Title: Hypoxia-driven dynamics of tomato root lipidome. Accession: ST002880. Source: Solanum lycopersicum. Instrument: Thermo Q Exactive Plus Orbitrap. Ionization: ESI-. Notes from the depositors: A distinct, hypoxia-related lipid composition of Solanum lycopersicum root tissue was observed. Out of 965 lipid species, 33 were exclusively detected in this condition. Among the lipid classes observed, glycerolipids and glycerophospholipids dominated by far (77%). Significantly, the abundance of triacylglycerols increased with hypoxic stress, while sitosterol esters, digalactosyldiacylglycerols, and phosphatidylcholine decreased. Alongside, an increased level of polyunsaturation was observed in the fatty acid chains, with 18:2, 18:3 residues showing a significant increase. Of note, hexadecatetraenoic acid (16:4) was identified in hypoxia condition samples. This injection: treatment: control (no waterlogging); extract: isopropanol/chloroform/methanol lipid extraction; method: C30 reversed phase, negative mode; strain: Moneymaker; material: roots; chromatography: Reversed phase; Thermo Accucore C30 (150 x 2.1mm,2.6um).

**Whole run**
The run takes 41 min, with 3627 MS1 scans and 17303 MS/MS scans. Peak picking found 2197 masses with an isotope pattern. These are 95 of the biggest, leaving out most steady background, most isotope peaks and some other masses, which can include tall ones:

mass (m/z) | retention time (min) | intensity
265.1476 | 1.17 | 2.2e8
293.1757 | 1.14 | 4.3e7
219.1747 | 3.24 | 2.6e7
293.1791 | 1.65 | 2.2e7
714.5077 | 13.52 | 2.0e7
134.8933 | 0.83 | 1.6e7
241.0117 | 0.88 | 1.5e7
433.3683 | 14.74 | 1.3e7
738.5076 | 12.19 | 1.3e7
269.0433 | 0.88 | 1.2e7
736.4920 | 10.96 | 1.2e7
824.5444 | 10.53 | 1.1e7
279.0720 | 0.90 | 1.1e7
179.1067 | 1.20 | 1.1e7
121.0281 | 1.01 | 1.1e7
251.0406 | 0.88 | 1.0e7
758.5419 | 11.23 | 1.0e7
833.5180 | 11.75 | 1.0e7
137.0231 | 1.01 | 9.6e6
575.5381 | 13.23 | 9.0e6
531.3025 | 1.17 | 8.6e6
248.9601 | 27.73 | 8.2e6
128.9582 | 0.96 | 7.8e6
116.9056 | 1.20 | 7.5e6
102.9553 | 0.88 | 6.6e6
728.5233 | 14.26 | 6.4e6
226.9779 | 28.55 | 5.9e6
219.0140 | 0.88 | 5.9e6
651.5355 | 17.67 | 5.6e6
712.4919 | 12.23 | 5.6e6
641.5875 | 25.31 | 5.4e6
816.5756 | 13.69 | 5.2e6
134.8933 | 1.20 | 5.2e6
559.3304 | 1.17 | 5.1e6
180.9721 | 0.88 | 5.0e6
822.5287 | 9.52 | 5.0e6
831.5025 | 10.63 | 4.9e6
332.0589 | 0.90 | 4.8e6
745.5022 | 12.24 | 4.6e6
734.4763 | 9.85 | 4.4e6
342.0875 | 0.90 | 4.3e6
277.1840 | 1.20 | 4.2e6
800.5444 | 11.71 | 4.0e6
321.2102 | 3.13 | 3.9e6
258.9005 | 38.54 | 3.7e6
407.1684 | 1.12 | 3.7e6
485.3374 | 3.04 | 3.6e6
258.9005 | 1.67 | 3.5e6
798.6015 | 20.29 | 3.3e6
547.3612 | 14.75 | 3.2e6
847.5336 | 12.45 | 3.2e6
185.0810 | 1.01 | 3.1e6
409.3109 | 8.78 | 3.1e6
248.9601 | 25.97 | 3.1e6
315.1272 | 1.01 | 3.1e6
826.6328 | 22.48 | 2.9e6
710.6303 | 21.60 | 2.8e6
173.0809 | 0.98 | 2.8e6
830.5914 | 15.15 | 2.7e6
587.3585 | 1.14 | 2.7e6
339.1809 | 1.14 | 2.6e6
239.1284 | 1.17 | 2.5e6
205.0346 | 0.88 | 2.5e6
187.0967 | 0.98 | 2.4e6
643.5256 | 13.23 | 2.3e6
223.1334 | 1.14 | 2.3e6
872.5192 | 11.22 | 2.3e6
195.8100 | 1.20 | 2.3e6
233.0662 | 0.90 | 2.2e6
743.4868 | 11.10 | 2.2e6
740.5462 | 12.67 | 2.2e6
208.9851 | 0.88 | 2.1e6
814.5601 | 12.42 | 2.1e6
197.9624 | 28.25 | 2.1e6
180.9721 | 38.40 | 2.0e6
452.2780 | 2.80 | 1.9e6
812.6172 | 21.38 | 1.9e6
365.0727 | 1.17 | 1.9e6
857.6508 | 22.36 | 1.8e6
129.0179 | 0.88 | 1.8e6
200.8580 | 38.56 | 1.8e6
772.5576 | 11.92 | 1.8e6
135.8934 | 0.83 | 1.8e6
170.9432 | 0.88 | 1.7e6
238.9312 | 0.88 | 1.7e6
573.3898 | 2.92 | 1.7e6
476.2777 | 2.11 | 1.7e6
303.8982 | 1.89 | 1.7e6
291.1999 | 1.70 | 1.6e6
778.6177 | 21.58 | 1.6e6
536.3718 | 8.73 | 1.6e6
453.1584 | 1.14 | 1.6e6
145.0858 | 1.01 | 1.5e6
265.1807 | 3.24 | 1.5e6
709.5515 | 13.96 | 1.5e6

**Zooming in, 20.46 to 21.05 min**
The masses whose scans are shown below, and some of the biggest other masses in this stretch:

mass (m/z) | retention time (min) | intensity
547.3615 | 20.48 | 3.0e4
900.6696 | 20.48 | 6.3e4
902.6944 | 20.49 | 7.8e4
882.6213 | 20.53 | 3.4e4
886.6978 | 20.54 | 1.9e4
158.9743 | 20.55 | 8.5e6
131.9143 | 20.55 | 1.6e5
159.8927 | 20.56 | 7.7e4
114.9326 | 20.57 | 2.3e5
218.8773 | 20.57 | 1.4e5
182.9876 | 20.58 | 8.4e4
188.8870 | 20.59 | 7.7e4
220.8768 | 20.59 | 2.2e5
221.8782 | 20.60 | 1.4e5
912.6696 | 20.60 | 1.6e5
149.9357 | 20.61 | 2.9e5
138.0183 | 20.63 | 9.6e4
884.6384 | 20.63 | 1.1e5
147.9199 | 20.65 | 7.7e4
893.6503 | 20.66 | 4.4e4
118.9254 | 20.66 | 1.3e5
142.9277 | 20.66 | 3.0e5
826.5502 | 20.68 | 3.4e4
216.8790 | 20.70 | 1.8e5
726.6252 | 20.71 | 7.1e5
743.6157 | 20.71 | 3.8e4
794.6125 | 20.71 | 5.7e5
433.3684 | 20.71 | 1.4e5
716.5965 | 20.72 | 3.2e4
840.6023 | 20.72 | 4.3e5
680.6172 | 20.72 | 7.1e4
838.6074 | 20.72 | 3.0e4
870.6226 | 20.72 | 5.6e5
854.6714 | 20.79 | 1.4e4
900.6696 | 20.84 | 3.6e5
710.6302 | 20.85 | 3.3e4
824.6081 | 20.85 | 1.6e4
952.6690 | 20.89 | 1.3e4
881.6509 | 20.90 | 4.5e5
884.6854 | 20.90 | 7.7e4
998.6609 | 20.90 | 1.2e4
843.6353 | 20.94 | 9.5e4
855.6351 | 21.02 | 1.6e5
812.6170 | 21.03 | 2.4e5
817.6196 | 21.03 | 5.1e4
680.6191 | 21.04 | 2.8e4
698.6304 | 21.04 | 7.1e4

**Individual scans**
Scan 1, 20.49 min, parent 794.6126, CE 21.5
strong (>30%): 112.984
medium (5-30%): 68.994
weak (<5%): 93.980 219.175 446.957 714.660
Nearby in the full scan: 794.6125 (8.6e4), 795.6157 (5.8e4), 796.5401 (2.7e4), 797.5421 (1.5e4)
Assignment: Tentative composition C44H85NNaO9-. This ion alone may not settle the call.

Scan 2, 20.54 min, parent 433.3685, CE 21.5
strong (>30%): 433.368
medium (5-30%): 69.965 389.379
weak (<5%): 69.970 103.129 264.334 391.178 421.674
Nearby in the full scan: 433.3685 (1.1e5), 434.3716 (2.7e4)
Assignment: Tentative composition C28H49O3-.

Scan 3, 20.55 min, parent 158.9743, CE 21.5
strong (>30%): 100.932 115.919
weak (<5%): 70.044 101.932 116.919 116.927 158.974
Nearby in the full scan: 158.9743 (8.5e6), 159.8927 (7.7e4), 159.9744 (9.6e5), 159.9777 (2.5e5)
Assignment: Likely inorganic or metal-containing ion. Confidence 0.80.

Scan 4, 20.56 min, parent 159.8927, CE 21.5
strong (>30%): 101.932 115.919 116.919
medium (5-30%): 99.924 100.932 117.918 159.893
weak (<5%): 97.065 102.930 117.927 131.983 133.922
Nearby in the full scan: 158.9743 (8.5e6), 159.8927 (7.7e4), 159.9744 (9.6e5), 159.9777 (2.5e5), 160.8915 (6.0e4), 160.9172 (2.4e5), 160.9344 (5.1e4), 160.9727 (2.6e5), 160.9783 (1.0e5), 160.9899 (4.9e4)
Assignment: Likely inorganic or metal-containing ion. Confidence 0.80. The spectrum may be mixed.

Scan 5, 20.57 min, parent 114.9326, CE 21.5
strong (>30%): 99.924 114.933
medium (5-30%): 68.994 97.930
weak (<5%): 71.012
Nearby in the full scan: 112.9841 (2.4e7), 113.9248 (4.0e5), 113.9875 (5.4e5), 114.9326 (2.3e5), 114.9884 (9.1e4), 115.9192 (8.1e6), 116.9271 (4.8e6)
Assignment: Likely inorganic or metal-containing ion. A better scan would help confirm this. Confidence 0.78.

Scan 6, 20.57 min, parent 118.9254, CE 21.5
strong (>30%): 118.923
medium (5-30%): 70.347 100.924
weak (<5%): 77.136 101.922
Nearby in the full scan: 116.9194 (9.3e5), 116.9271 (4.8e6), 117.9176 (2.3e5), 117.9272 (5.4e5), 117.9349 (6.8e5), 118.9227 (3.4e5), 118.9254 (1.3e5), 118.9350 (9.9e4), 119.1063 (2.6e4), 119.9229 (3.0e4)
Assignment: Likely inorganic or metal-containing ion. A better scan would help confirm this. Confidence 0.78.

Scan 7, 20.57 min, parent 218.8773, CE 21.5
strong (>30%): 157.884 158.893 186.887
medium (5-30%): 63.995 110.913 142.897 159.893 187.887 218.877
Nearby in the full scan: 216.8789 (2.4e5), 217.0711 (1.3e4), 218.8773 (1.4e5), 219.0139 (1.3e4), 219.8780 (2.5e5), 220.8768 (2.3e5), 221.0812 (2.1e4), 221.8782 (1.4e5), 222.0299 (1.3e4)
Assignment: Likely inorganic or metal-containing ion. Confidence 0.80.

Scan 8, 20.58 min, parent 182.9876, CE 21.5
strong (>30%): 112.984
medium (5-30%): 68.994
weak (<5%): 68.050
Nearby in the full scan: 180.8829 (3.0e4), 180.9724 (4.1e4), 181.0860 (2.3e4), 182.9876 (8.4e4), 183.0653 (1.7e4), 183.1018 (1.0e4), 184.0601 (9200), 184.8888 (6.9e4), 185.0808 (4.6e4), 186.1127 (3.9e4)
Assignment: Likely inorganic or metal-containing ion. A better scan would help confirm this. Confidence 0.78.

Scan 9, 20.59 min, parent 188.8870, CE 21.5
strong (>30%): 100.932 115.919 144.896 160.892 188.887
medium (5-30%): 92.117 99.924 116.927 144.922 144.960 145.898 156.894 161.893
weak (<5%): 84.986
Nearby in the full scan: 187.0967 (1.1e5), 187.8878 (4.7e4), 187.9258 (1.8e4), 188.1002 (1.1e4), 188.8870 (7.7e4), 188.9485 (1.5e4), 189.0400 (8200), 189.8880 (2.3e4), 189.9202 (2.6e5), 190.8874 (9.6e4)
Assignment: Likely inorganic or metal-containing ion. Confidence 0.80.

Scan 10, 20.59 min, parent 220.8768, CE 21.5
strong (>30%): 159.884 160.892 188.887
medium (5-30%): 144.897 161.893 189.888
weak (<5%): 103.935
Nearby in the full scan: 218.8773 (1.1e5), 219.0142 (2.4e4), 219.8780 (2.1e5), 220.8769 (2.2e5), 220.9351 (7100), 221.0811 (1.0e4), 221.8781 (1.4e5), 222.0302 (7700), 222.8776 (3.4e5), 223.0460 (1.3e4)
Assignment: Likely inorganic or metal-containing ion. Confidence 0.80.

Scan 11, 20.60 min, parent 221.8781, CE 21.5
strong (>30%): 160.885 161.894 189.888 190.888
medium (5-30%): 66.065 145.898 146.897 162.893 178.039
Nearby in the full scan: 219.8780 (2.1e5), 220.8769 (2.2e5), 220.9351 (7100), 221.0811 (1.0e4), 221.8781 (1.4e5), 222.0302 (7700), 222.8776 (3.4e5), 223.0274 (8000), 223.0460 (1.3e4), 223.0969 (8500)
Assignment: Likely inorganic or metal-containing ion. Confidence 0.80.

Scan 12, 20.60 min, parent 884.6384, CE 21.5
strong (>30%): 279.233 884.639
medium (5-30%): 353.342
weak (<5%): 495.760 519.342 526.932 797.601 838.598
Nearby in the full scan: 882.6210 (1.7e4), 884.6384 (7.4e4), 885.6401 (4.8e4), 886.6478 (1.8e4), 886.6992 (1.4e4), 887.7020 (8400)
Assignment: Probably PS 43:2, C49H92NO10P, as [M-H]-. Confidence 0.85.
Assigned peaks:
- 279.233 C18H31O2-
- 353.342 C23H45O2-
- 838.598 C47H85NO9P- (C2H6O lost)
- 884.639 C49H91NO10P- (precursor)

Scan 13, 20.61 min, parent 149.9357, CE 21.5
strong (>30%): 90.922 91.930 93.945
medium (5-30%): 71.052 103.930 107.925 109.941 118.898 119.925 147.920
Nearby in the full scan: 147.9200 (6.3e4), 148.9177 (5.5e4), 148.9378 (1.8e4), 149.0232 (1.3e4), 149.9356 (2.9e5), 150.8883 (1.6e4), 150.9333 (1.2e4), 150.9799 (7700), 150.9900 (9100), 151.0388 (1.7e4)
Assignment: Likely inorganic or metal-containing ion. Confidence 0.80.

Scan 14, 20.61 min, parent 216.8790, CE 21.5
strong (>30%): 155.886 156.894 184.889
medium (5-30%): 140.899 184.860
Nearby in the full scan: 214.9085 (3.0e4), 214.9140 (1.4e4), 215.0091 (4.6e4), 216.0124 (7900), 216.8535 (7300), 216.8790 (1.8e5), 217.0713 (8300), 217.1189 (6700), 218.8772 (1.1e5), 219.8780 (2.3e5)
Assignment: Likely inorganic or metal-containing ion. Confidence 0.80.

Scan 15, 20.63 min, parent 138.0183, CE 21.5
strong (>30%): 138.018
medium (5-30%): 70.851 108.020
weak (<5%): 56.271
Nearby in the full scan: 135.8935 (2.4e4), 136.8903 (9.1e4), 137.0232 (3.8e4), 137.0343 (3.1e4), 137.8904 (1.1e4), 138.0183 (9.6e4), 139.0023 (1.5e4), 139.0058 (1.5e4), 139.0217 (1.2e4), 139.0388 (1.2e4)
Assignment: Likely inorganic or metal-containing ion. A better scan would help confirm this. Confidence 0.78.

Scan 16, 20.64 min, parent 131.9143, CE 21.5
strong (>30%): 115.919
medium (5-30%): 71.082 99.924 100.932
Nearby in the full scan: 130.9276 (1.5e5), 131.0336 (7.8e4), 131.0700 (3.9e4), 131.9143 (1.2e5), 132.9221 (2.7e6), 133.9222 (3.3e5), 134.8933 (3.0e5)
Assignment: Likely inorganic or metal-containing ion. A better scan would help confirm this. Confidence 0.78.

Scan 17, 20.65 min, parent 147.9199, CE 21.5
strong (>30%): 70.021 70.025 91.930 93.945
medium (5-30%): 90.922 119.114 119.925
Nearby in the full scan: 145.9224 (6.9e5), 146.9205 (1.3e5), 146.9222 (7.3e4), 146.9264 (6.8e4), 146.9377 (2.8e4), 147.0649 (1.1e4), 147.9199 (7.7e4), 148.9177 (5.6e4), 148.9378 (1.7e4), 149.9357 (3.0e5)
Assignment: Likely inorganic or metal-containing ion. Confidence 0.80.

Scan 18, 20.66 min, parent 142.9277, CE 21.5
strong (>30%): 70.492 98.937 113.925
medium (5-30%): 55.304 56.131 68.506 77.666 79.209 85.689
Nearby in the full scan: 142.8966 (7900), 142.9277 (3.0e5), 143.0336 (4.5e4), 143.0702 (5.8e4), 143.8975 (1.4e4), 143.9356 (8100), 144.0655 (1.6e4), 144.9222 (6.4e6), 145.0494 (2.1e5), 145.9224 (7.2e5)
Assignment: Likely inorganic or metal-containing ion. A better scan would help confirm this. Confidence 0.78.

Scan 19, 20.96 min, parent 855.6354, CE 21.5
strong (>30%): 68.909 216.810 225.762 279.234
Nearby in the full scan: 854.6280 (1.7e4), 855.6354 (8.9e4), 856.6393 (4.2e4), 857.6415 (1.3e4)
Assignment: Tentative composition C52H87O9-. Much of the strong signal is not assigned to this ion.

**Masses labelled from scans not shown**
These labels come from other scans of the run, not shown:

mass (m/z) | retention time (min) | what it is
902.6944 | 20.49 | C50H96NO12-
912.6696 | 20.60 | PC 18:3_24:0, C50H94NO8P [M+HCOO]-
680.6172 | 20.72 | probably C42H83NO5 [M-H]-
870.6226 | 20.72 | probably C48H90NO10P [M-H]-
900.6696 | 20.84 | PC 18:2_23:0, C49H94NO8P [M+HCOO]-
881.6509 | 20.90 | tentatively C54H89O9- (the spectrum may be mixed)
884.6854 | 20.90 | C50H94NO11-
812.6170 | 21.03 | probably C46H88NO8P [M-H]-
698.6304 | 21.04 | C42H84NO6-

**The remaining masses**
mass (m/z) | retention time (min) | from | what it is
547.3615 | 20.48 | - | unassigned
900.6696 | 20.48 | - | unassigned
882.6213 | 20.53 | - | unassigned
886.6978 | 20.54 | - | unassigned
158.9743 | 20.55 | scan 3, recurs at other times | probably an inorganic or metal-containing ion (perhaps background, or a peak's tail)
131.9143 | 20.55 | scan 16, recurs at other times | probably an inorganic or metal-containing ion (perhaps background, or a peak's tail)
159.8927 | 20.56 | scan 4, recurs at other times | probably an inorganic or metal-containing ion (perhaps background, or a peak's tail)
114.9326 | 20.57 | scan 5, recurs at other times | probably an inorganic or metal-containing ion (perhaps background, or a peak's tail)
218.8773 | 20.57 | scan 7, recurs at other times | probably an inorganic or metal-containing ion (perhaps background, or a peak's tail)
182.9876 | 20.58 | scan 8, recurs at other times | probably an inorganic or metal-containing ion (perhaps background, or a peak's tail)
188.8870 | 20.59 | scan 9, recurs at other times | probably an inorganic or metal-containing ion (perhaps background, or a peak's tail)
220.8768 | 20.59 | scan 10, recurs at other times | probably an inorganic or metal-containing ion (perhaps background, or a peak's tail)
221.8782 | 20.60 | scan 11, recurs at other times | probably an inorganic or metal-containing ion (perhaps background, or a peak's tail)
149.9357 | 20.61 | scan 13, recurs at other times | probably an inorganic or metal-containing ion (perhaps background, or a peak's tail)
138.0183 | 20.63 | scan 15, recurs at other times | probably an inorganic or metal-containing ion (perhaps background, or a peak's tail)
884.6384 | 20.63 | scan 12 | likely PS 43:2, C49H92NO10P [M-H]-
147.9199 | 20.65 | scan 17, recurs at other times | probably an inorganic or metal-containing ion (perhaps background, or a peak's tail)
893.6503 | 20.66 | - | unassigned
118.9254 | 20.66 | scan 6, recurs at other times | probably an inorganic or metal-containing ion (perhaps background, or a peak's tail)
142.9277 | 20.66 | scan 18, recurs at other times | probably an inorganic or metal-containing ion (perhaps background, or a peak's tail)
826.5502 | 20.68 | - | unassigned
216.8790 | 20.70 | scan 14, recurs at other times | probably an inorganic or metal-containing ion (perhaps background, or a peak's tail)
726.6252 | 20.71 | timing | probably [M+HCOO]- of the molecule that gives 680.6172 (C42H83NO5)
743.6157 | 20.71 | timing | probably [M+NO3]- of the molecule that gives 680.6172 (C42H83NO5)
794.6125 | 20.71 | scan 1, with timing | tentatively C44H85NNaO9-, though it may just be [M+CF3COO]- of the molecule that gives 680.6172 (C42H83NO5)
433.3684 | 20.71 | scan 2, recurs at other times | tentatively C28H49O3- (perhaps background, or a peak's tail)
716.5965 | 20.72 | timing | probably [M+Cl]- of the molecule that gives 680.6172 (C42H83NO5)
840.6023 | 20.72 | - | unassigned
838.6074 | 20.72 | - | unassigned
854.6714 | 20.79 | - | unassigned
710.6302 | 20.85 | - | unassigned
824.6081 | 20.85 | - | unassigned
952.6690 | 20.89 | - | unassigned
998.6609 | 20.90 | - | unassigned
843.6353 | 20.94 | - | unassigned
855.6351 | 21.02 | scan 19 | tentatively C52H87O9- (the spectrum may be mixed)
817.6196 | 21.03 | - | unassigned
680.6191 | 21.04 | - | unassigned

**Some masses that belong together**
- At 20.72 min, 4 masses probably come from one molecule, C42H83NO5: 680.6172 [M-H]-, 726.6252 [M+HCOO]-, 716.5965 [M+Cl]- and 743.6157 [M+NO3]-.